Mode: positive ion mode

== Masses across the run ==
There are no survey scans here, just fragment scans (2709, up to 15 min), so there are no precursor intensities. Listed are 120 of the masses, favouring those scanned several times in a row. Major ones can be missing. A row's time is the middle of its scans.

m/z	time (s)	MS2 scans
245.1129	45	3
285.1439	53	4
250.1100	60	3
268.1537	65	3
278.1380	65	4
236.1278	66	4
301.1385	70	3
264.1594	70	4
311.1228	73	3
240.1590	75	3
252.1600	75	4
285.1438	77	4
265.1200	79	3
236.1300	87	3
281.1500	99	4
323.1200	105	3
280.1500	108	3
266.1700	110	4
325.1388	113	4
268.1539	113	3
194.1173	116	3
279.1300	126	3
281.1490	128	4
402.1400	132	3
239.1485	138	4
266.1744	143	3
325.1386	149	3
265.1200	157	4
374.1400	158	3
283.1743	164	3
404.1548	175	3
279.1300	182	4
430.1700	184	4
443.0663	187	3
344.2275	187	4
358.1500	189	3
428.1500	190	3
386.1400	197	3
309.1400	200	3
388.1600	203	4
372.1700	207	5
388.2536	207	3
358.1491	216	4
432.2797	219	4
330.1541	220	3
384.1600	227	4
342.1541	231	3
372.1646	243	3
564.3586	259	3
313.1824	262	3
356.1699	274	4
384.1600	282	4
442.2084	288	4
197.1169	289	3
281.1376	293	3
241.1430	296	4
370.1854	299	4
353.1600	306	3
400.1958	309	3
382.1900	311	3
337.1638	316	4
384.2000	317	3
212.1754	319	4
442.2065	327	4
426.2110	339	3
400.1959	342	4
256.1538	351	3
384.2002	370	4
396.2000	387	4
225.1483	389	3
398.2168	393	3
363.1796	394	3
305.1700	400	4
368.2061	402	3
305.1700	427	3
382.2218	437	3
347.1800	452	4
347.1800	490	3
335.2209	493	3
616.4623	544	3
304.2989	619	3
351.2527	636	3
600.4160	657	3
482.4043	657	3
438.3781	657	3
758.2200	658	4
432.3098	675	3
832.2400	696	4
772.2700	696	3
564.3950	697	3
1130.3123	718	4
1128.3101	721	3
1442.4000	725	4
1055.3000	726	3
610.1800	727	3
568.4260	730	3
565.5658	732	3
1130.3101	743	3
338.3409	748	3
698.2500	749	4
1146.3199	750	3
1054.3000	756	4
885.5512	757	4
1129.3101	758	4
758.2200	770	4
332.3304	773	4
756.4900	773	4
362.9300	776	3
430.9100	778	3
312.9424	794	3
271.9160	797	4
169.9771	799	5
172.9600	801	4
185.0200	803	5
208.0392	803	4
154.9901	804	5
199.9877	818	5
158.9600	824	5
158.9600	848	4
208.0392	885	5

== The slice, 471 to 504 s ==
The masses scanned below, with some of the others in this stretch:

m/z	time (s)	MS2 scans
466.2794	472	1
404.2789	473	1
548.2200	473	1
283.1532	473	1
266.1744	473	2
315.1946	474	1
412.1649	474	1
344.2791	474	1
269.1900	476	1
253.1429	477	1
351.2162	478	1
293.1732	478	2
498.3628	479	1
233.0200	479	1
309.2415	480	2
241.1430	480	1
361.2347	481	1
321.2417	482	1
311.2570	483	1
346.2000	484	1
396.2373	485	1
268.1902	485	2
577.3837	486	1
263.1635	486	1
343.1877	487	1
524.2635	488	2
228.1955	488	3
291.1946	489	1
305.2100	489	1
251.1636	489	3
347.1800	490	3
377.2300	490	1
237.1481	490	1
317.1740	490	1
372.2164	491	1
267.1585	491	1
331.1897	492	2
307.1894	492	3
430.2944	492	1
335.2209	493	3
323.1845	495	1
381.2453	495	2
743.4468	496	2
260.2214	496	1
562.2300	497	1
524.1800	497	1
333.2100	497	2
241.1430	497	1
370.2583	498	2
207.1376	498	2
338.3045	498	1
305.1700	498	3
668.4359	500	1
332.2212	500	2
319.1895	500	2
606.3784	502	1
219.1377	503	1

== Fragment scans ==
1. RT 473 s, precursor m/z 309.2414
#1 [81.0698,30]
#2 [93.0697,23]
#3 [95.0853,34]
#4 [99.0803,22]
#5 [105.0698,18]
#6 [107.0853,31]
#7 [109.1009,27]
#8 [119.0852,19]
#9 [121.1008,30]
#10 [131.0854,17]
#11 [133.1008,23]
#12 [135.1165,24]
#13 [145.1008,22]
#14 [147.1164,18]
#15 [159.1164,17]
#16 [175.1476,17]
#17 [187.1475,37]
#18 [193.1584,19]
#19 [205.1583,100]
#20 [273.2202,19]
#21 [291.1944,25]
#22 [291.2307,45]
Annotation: Ion formula C19H33O3+; adduct and structure open. (p = 0.99).
Fragment ions:
81.0698 C6H9+
93.0697 C7H9+
95.0853 C7H11+
99.0803 C6H11O+
105.0698 C8H9+
107.0853 C8H11+
109.1009 C8H13+
119.0852 C9H11+
131.0854 C10H11+
135.1165 C10H15+
147.1164 C11H15+
159.1164 C12H15+
175.1476 C13H19+
193.1584 C13H21O+
205.1583 C14H21O+
273.2202 C19H29O+ loss of 2 H2O
291.2307 C19H31O2+ loss of H2O

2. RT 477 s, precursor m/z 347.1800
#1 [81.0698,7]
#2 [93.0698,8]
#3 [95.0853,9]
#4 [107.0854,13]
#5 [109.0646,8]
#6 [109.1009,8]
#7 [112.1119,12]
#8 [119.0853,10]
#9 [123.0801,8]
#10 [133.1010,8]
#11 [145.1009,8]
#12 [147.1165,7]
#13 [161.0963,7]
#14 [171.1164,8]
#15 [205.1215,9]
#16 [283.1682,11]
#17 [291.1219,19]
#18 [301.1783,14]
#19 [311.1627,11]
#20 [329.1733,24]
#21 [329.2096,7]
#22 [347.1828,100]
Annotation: Small ions: 171.1164 C13H15+, 147.1165 C11H15+, 123.0801 C8H11O+, 119.0853 C9H11+, 112.1119 C7H14N+, 109.1009 C8H13+, 109.0646 C7H9O+, 107.0854 C8H11+, 95.0853 C7H11+, 93.0698 C7H9+, 81.0698 C6H9+. Formula: undetermined. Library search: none.

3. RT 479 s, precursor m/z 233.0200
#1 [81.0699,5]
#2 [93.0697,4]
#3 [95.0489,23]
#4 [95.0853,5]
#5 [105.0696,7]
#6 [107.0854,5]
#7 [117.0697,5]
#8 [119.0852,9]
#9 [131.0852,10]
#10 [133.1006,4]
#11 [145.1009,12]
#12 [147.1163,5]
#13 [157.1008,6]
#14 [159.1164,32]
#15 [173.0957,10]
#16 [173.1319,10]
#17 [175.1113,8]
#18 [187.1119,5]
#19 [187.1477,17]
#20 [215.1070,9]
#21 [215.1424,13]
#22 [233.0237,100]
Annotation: Small ions: 95.0489 C6H7O+, 93.0697 C7H9+, 81.0699 C6H9+. Formula: undetermined. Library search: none.

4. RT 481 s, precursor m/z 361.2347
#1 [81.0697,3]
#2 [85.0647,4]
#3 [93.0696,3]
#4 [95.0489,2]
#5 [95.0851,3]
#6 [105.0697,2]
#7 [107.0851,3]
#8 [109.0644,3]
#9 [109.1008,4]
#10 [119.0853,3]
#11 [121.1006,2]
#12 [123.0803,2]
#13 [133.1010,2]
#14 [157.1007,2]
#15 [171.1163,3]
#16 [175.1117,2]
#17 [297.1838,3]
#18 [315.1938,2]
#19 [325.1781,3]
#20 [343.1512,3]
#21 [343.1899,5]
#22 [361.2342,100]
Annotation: Ion formula probably C20H34NaO4+. (p = 0.60).
Fragment ions:
81.0697 C6H9+
85.0647 C5H9O+
93.0696 C7H9+
95.0489 C6H7O+
95.0851 C7H11+
105.0697 C8H9+
107.0851 C8H11+
109.0644 C7H9O+
109.1008 C8H13+
119.0853 C9H11+
123.0803 C8H11O+
157.1007 C12H13+
171.1163 C13H15+
175.1117 C12H15O+
361.2342 C20H34NaO4+ (precursor)

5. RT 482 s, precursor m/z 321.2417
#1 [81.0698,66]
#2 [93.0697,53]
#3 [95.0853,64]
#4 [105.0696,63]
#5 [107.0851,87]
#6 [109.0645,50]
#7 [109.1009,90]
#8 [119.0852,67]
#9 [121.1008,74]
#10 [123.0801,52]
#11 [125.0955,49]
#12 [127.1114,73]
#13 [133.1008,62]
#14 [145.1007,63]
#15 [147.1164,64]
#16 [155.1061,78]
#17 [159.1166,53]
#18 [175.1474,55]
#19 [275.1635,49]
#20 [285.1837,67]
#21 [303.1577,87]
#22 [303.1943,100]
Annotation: Ion C20H33O3+, likely [M+H]+ of C20H32O3; structure open. (p = 0.72).
Fragment ions:
81.0698 C6H9+
93.0697 C7H9+
95.0853 C7H11+
105.0696 C8H9+
107.0851 C8H11+
109.0645 C7H9O+
109.1009 C8H13+
119.0852 C9H11+
123.0801 C8H11O+
125.0955 C8H13O+
127.1114 C8H15O+
147.1164 C11H15+
155.1061 C9H15O2+
159.1166 C12H15+
175.1474 C13H19+

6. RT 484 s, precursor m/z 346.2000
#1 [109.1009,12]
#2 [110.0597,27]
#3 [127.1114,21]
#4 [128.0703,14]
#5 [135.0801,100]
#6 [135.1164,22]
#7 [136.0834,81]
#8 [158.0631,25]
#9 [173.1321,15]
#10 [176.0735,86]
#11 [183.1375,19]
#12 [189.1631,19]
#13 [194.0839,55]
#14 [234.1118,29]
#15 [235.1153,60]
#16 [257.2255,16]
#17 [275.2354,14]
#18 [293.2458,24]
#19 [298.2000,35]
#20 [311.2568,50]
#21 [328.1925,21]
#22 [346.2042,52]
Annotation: Small ions: 173.1321 C13H17+, 135.1164 C10H15+, 135.0801 C9H11O+, 128.0703 C6H10NO2+, 127.1114 C8H15O+, 110.0597 C6H8NO+, 109.1009 C8H13+. Formula: undetermined. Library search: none.

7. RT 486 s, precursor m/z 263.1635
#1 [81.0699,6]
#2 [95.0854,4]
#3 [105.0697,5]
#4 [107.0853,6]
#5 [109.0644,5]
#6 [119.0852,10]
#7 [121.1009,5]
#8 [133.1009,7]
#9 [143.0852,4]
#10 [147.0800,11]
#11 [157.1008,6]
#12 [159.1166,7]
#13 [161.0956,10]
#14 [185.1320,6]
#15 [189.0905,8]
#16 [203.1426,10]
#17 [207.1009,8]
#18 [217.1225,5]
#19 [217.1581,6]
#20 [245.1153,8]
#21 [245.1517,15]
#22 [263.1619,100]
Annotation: Precursor loses H2O to 245.1517, CH2O2 to 217.1581, C4H8 to 207.1009, C2H4O2 to 203.1426. Small ions: 159.1166 C12H15+, 157.1008 C12H13+, 143.0852 C11H11+, 119.0852 C9H11+, 109.0644 C7H9O+, 107.0853 C8H11+, 105.0697 C8H9+, 95.0854 C7H11+, 81.0699 C6H9+. Formula: undetermined. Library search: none.

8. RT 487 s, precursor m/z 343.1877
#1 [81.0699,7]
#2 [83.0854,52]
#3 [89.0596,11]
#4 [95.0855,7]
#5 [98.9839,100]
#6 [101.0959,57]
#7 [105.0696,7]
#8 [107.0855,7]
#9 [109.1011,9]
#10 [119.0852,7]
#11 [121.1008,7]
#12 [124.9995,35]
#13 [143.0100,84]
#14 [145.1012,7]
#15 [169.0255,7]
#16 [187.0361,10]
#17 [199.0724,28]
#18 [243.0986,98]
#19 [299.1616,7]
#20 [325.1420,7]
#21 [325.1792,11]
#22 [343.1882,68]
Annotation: [M+H]+ of C14H31O7P; best candidate, uncertain: bis(2-butoxyethyl) 2-hydroxyethyl phosphate, CCCCOCCOP(=O)(OCCO)OCCOCCCC. (p = 0.61). Class: Organic phosphoric acids and derivatives.
Ranked candidates for C14H31O7P [M+H]+:
0.61 bis(2-butoxyethyl) 2-hydroxyethyl phosphate, CCCCOCCOP(=O)(OCCO)OCCOCCCC
0.05 CCCCOCCOCCOP(=O)(O)OCCOCCCC (in silico)
0.34 none of these
Fragment ions:
81.0699 C6H9+
83.0854 C6H11+
89.0596 C4H9O2+
95.0855 C7H11+
98.9839 H4O4P+
101.0959 C6H13O+
105.0696 C8H9+
107.0855 C8H11+
109.1011 C8H13+
119.0852 C9H11+
124.9995 C2H6O4P+
143.0100 C2H8O5P+
169.0255 C4H10O5P+
187.0361 C4H12O6P+
199.0724 C6H16O5P+
243.0986 C8H20O6P+
299.1616 C12H28O6P+ loss of C2H4O
343.1882 C14H32O7P+ (precursor)

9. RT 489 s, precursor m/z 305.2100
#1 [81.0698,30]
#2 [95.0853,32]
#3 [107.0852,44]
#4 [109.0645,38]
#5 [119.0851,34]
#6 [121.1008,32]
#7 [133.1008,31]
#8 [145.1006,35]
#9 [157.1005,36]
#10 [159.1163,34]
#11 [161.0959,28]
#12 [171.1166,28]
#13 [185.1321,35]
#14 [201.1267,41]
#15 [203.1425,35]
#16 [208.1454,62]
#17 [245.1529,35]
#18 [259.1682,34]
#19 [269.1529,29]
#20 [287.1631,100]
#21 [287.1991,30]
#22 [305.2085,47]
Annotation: Ion formula probably C19H29O3+. May be an in-source fragment. (p = 0.64).
Fragment ions:
81.0698 C6H9+
95.0853 C7H11+
107.0852 C8H11+
109.0645 C7H9O+
119.0851 C9H11+
157.1005 C12H13+
159.1163 C12H15+
161.0959 C11H13O+
171.1166 C13H15+
185.1321 C14H17+
201.1267 C14H17O+
203.1425 C14H19O+
208.1454 C13H20O2+•
245.1529 C16H21O2+ loss of C3H8O
259.1682 C17H23O2+ loss of C2H6O
287.1991 C19H27O2+ loss of H2O
305.2085 C19H29O3+ (precursor)

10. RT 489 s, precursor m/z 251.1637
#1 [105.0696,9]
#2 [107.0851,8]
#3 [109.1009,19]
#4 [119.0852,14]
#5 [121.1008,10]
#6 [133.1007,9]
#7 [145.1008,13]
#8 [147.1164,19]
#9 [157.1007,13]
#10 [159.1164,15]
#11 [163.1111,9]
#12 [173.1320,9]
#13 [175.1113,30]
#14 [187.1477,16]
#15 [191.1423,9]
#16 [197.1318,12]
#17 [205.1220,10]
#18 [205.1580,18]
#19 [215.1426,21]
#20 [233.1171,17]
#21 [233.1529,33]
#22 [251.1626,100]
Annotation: Ion formula C15H23O3+; adduct and structure open. (p = 1.00).
Fragment ions:
105.0696 C8H9+
107.0851 C8H11+
109.1009 C8H13+
119.0852 C9H11+
147.1164 C11H15+
157.1007 C12H13+
159.1164 C12H15+ loss of C3H8O3
163.1111 C11H15O+ loss of C4H8O2
173.1320 C13H17+ loss of C2H6O3
175.1113 C12H15O+ loss of C3H8O2
187.1477 C14H19+ loss of CH2O2 + H2O
191.1423 C13H19O+ loss of C2H4O2
197.1318 C15H17+ loss of 3 H2O
205.1220 C13H17O2+ loss of C2H6O
205.1580 C14H21O+ loss of CH2O2
215.1426 C15H19O+ loss of 2 H2O
233.1529 C15H21O2+ loss of H2O
251.1626 C15H23O3+ (precursor)

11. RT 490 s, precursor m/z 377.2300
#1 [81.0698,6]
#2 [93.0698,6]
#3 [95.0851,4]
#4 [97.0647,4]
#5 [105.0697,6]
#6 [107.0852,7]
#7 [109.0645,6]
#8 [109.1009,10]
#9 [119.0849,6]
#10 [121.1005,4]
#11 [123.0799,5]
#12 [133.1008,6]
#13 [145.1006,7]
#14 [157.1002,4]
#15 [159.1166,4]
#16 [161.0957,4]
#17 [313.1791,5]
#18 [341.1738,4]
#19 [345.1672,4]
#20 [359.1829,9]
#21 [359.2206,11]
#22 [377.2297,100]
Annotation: Ion formula probably C20H34NaO5+. Another ion of the same compound would help confirm this. (p = 0.82).
Fragment ions:
81.0698 C6H9+
93.0698 C7H9+
95.0851 C7H11+
97.0647 C6H9O+
105.0697 C8H9+
107.0852 C8H11+
109.0645 C7H9O+
109.1009 C8H13+
119.0849 C9H11+
123.0799 C8H11O+
157.1002 C12H13+
159.1166 C12H15+
161.0957 C11H13O+
377.2297 C20H34NaO5+ (precursor)

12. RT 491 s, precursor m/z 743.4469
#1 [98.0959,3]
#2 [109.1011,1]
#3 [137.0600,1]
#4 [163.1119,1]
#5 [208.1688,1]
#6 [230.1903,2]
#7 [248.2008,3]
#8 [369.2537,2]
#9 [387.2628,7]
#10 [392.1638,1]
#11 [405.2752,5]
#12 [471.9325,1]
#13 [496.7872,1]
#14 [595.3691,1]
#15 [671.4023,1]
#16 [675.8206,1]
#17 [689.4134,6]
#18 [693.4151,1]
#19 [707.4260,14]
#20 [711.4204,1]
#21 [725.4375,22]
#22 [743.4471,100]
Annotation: Precursor loses H2O to 725.4375, 2 H2O to 707.4260, 3 H2O to 689.4134. Formula candidates: C41H63N2O10+, score 0.66. If right, neutral C41H62N2O10, [M+H]+. Assuming C41H63N2O10+: fragments: 725.4375 C41H61N2O9+, 711.4204 C40H59N2O9+, 707.4260 C41H59N2O8+, 689.4134 C41H57N2O7+, 671.4023 C41H55N2O6+, 405.2752 C23H37N2O4+, 392.1638 C27H22NO2+, 387.2628 C23H35N2O3+, 369.2537 C23H33N2O2+, 248.2008 C16H26NO+, 230.1903 C16H24N+, 208.1688 C13H22NO+, 163.1119 C11H15O+, 137.0600 C8H9O2+, 109.1011 C8H13+, 98.0959 C6H12N+. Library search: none.

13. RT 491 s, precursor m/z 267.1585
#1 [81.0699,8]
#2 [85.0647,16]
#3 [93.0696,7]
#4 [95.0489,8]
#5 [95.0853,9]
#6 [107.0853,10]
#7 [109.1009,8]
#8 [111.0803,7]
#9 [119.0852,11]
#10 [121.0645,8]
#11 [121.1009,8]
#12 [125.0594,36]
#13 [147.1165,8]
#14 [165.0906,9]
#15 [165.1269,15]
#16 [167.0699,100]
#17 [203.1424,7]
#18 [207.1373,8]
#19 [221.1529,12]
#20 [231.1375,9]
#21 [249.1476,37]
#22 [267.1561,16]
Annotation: Ion formula C15H23O4+; adduct and structure open. (p = 1.00).
Fragment ions:
81.0699 C6H9+
85.0647 C5H9O+
93.0696 C7H9+
95.0489 C6H7O+
95.0853 C7H11+
107.0853 C8H11+
109.1009 C8H13+
111.0803 C7H11O+
119.0852 C9H11+
121.0645 C8H9O+
125.0594 C7H9O2+
147.1165 C11H15+
165.0906 C10H13O2+
165.1269 C11H17O+
167.0699 C9H11O3+
203.1424 C14H19O+ loss of CH2O2 + H2O
207.1373 C13H19O2+ loss of C2H4O2
221.1529 C14H21O2+ loss of CH2O2
231.1375 C15H19O2+ loss of 2 H2O
249.1476 C15H21O3+ loss of H2O
267.1561 C15H23O4+ (precursor)

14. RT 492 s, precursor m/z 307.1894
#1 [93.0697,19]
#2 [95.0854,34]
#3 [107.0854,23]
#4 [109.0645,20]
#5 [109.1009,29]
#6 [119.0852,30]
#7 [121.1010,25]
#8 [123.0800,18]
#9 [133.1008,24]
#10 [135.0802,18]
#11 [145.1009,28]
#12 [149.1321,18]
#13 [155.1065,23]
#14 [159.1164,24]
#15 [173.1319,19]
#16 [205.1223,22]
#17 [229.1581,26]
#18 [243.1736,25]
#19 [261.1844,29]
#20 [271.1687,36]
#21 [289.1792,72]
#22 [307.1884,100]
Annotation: Ion formula C18H27O4+; adduct and structure open. (p = 1.00).
Fragment ions:
93.0697 C7H9+
95.0854 C7H11+
107.0854 C8H11+
109.0645 C7H9O+
109.1009 C8H13+
119.0852 C9H11+
123.0800 C8H11O+
135.0802 C9H11O+
149.1321 C11H17+
155.1065 C9H15O2+
159.1164 C12H15+
173.1319 C13H17+
205.1223 C13H17O2+
229.1581 C16H21O+ loss of C2H6O3
243.1736 C17H23O+ loss of CH2O2 + H2O
261.1844 C17H25O2+ loss of CH2O2
271.1687 C18H23O2+ loss of 2 H2O
289.1792 C18H25O3+ loss of H2O
307.1884 C18H27O4+ (precursor)

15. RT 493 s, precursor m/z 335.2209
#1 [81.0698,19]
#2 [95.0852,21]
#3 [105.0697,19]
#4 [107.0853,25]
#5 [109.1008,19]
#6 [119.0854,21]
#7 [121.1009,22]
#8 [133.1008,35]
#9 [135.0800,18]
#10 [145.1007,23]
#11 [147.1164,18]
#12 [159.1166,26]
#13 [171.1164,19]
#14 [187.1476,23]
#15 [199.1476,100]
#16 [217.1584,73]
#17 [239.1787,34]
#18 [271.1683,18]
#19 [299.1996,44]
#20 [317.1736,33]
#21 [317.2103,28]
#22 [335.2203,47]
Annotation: Ion formula C20H31O4+; adduct and structure open. (p = 1.00).
Fragment ions:
81.0698 C6H9+
95.0852 C7H11+
105.0697 C8H9+
107.0853 C8H11+
109.1008 C8H13+
119.0854 C9H11+
135.0800 C9H11O+
147.1164 C11H15+
159.1166 C12H15+
171.1164 C13H15+
187.1476 C14H19+
199.1476 C15H19+
217.1584 C15H21O+
239.1787 C18H23+
271.1683 C18H23O2+
299.1996 C20H27O2+ loss of 2 H2O
317.2103 C20H29O3+ loss of H2O
335.2203 C20H31O4+ (precursor)

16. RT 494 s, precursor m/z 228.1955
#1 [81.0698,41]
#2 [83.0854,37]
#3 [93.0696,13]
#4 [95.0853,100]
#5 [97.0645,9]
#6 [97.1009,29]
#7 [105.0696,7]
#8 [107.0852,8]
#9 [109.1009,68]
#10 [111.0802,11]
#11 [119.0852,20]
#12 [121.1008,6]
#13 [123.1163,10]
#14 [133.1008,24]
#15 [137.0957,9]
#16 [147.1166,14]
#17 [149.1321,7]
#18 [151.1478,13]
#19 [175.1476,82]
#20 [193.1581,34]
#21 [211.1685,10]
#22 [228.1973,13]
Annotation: Ion formula C13H26NO2+; adduct and structure open. (p = 1.00). Class: Fatty Acyls.
Fragment ions:
81.0698 C6H9+
83.0854 C6H11+
93.0696 C7H9+
95.0853 C7H11+
97.0645 C6H9O+
97.1009 C7H13+
105.0696 C8H9+
107.0852 C8H11+
109.1009 C8H13+
111.0802 C7H11O+
119.0852 C9H11+
123.1163 C9H15+
147.1166 C11H15+
149.1321 C11H17+
151.1478 C11H19+ loss of C2H7NO2
175.1476 C13H19+ loss of 2 H2O + NH3
193.1581 C13H21O+ loss of H2O + NH3
211.1685 C13H23O2+ loss of NH3
228.1973 C13H26NO2+ (precursor)

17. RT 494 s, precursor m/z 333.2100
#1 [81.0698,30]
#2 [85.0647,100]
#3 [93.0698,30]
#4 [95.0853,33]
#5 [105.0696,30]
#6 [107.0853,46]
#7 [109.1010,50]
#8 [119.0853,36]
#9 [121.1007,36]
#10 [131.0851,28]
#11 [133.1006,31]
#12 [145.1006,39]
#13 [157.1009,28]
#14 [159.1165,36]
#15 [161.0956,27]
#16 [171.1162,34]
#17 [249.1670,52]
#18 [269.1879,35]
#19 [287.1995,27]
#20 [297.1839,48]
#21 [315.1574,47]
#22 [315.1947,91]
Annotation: Small ions: 171.1162 C13H15+, 159.1165 C12H15+, 157.1009 C12H13+, 131.0851 C10H11+, 119.0853 C9H11+, 109.1010 C8H13+, 107.0853 C8H11+, 105.0696 C8H9+, 95.0853 C7H11+, 93.0698 C7H9+, 85.0647 C5H9O+, 81.0698 C6H9+. Formula: undetermined. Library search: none.

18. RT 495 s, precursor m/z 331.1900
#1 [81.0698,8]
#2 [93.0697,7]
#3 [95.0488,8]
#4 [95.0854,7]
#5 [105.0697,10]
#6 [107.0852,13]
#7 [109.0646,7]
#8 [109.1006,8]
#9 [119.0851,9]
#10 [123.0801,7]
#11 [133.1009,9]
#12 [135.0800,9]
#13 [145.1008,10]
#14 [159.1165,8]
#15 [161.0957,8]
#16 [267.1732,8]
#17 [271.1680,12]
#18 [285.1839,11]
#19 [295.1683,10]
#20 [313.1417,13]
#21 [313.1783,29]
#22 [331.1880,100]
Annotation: Ion formula C20H27O4+; adduct and structure open. (p = 1.00).
Fragment ions:
81.0698 C6H9+
93.0697 C7H9+
95.0488 C6H7O+
95.0854 C7H11+
105.0697 C8H9+
107.0852 C8H11+
109.0646 C7H9O+
109.1006 C8H13+
119.0851 C9H11+
123.0801 C8H11O+
135.0800 C9H11O+
159.1165 C12H15+
161.0957 C11H13O+
267.1732 C19H23O+ loss of CH2O2 + H2O
271.1680 C18H23O2+ loss of C2H4O2
285.1839 C19H25O2+ loss of CH2O2
295.1683 C20H23O2+ loss of 2 H2O
313.1783 C20H25O3+ loss of H2O
331.1880 C20H27O4+ (precursor)

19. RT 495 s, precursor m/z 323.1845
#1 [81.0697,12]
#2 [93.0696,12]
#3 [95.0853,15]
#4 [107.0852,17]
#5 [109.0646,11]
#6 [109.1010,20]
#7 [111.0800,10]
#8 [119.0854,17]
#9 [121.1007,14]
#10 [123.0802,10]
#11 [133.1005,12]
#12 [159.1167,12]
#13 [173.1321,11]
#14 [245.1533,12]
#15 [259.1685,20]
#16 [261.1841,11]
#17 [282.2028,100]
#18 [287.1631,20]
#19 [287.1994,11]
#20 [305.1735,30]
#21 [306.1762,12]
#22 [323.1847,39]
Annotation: Ion C18H27O5+, likely [M+H]+ of C18H26O5; structure open. (p = 0.83).
Fragment ions:
81.0697 C6H9+
93.0696 C7H9+
95.0853 C7H11+
107.0852 C8H11+
109.0646 C7H9O+
109.1010 C8H13+
111.0800 C7H11O+
119.0854 C9H11+
123.0802 C8H11O+
159.1167 C12H15+
173.1321 C13H17+
245.1533 C16H21O2+ loss of C2H6O3
259.1685 C17H23O2+ loss of CH2O2 + H2O
261.1841 C17H25O2+ loss of CH2O3
287.1631 C18H23O3+ loss of 2 H2O
305.1735 C18H25O4+ loss of H2O
323.1847 C18H27O5+ (precursor)

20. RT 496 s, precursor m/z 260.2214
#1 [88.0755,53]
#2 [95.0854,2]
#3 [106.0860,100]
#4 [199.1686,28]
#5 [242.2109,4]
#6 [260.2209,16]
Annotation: [M+H]+ of C14H29NO3, probably N,N-bis(2-hydroxyethyl)decanamide, CCCCCCCCCC(=O)N(CCO)CCO. (p = 0.77). Class: Fatty Acyls.
Ranked candidates for C14H29NO3 [M+H]+:
0.77 N,N-bis(2-hydroxyethyl)decanamide, CCCCCCCCCC(=O)N(CCO)CCO
0.23 none of these
Fragment ions:
88.0755 C4H10NO+
106.0860 C4H12NO2+ (*N(CCO)CCO)
199.1686 C12H23O2+ loss of C2H7NO
242.2109 C14H28NO2+ loss of H2O
260.2209 C14H30NO3+ (precursor)

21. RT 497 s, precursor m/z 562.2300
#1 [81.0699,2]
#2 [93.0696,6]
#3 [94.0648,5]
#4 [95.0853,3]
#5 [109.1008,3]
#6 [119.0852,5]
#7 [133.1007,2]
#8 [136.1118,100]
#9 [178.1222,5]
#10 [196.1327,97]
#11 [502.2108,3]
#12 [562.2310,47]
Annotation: Small ions: 136.1118 C9H14N+, 119.0852 C9H11+, 94.0648 C6H8N+, 93.0696 C7H9+. Formula candidates: C32H33N3NaO5+, score 0.14. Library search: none.

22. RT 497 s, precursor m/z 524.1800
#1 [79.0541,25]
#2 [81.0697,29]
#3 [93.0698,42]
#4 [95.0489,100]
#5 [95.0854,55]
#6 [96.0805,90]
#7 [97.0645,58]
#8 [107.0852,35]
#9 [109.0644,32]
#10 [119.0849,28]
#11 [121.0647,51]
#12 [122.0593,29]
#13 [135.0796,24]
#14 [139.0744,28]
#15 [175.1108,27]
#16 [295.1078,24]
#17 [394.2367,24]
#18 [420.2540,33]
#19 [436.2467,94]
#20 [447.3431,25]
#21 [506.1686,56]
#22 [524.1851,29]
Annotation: Precursor loses H2O to 506.1686. Small ions: 121.0647 C8H9O+, 119.0849 C9H11+, 109.0644 C7H9O+, 107.0852 C8H11+, 97.0645 C6H9O+, 96.0805 C6H10N+, 95.0854 C7H11+, 95.0489 C6H7O+, 93.0698 C7H9+, 81.0697 C6H9+, 79.0541 C6H7+. Formula: undetermined. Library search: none.

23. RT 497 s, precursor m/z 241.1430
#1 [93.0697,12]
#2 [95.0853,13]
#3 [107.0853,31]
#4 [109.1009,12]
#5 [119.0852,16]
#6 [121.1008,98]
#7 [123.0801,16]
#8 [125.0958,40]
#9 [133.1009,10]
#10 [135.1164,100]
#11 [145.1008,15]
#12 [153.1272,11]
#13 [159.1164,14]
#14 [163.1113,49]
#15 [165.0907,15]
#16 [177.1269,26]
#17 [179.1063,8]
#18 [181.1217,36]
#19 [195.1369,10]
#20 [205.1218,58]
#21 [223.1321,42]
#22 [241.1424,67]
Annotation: Ion C13H21O4+, likely [M+H]+ of C13H20O4; structure open. (p = 0.96).
Fragment ions:
93.0697 C7H9+
95.0853 C7H11+
107.0853 C8H11+
109.1009 C8H13+
119.0852 C9H11+
123.0801 C8H11O+
125.0958 C8H13O+
135.1164 C10H15+
153.1272 C10H17O+ loss of C3H4O3
159.1164 C12H15+
163.1113 C11H15O+ loss of C2H6O3
165.0907 C10H13O2+ loss of C3H8O2
177.1269 C12H17O+ loss of CH2O2 + H2O
179.1063 C11H15O2+ loss of C2H6O2
181.1217 C11H17O2+ loss of C2H4O2
195.1369 C12H19O2+ loss of CH2O2
205.1218 C13H17O2+ loss of 2 H2O
223.1321 C13H19O3+ loss of H2O
241.1424 C13H21O4+ (precursor)

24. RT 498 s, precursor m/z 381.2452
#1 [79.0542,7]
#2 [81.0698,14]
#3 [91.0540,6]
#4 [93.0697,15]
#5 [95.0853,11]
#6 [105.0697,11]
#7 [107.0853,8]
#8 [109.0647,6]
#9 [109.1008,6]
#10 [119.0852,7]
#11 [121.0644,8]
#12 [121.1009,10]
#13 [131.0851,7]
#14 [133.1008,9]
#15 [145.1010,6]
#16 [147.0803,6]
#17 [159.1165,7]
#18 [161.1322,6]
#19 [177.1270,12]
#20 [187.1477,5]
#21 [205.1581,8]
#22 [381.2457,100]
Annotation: Formula candidates: C22H37O3S+, score 0.54. Assuming C22H37O3S+: fragment formulas: 205.1581 C14H21O+, 187.1477 C14H19+, 177.1270 C12H17O+, 161.1322 C12H17+, 159.1165 C12H15+, 147.0803 C10H11O+, 131.0851 C10H11+, 121.0644 C8H9O+, 119.0852 C9H11+, 109.1008 C8H13+, 109.0647 C7H9O+, 107.0853 C8H11+, 105.0697 C8H9+, 95.0853 C7H11+, 93.0697 C7H9+, 91.0540 C7H7+, 81.0698 C6H9+, 79.0542 C6H7+. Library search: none.

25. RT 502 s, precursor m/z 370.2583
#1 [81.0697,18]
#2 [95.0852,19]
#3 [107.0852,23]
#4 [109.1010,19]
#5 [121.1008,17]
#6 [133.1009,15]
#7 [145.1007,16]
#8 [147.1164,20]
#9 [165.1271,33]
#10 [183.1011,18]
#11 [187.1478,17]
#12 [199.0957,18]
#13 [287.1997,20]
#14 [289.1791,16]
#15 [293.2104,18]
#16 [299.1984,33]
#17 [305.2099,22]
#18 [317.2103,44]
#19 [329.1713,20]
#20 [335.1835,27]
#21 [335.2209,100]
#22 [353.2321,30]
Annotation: Ion C20H36NO5+, likely [M+NH4]+ of C20H32O5; structure open. (p = 0.97).
Fragment ions:
81.0697 C6H9+
95.0852 C7H11+
107.0852 C8H11+
109.1010 C8H13+
147.1164 C11H15+
165.1271 C11H17O+
183.1011 C10H15O3+
187.1478 C14H19+
199.0957 C10H15O4+
287.1997 C19H27O2+
289.1791 C18H25O3+
293.2104 C18H29O3+ loss of C2H7NO2
305.2099 C19H29O3+
317.2103 C20H29O3+ loss of 2 H2O + NH3
335.2209 C20H31O4+ loss of H2O + NH3
353.2321 C20H33O5+ loss of NH3

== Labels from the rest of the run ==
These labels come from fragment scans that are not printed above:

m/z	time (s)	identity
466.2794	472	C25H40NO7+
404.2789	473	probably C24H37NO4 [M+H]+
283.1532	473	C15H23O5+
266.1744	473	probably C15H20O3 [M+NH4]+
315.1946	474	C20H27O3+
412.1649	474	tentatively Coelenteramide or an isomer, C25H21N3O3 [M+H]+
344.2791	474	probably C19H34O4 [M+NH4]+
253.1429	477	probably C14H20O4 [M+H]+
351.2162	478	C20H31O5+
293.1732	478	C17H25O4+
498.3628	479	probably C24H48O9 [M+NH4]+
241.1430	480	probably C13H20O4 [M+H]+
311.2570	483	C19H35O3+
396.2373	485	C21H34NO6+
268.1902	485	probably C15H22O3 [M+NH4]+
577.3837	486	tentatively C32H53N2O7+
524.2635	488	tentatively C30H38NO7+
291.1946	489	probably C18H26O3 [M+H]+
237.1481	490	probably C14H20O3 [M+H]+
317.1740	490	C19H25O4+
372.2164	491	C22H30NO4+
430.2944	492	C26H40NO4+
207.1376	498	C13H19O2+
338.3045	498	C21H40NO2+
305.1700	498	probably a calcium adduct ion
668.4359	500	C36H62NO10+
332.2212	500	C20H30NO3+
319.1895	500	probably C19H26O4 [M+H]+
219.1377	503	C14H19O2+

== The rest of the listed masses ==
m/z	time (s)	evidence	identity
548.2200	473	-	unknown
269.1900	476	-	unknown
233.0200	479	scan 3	unknown
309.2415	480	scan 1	C19H33O3+
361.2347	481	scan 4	tentatively C20H34NaO4+
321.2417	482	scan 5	probably C20H32O3 [M+H]+
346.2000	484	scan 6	unknown
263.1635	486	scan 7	unknown
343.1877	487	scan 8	tentatively bis(2-butoxyethyl) 2-hydroxyethyl phosphate, C14H31O7P [M+H]+, usually a lab contaminant
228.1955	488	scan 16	C13H26NO2+
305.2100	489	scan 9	tentatively C19H29O3+
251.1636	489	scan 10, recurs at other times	C15H23O3+ (perhaps background, or a peak's tail)
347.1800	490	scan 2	unknown
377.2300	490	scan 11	tentatively C20H34NaO5+
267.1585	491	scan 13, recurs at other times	C15H23O4+ (perhaps background, or a peak's tail)
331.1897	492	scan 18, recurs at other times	C20H27O4+ (perhaps background, or a peak's tail)
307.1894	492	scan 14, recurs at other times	C18H27O4+ (perhaps background, or a peak's tail)
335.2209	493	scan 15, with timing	probably [M+H-H2O]+ of the molecule that gives 370.2583 (C20H32O5)
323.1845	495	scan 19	probably C18H26O5 [M+H]+
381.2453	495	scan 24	unknown
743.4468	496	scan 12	unknown
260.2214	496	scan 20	likely N,N-bis(2-hydroxyethyl)decanamide, C14H29NO3 [M+H]+, usually a lab contaminant
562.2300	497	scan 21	unknown
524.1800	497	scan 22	unknown
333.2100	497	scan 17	unknown
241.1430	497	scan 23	probably C13H20O4 [M+H]+
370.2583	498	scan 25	probably C20H32O5 [M+NH4]+
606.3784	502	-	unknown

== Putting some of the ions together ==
- At 498 s, 2 masses probably come from one molecule, C20H32O5: 370.2583 [M+NH4]+ and 335.2209 [M+H-H2O]+.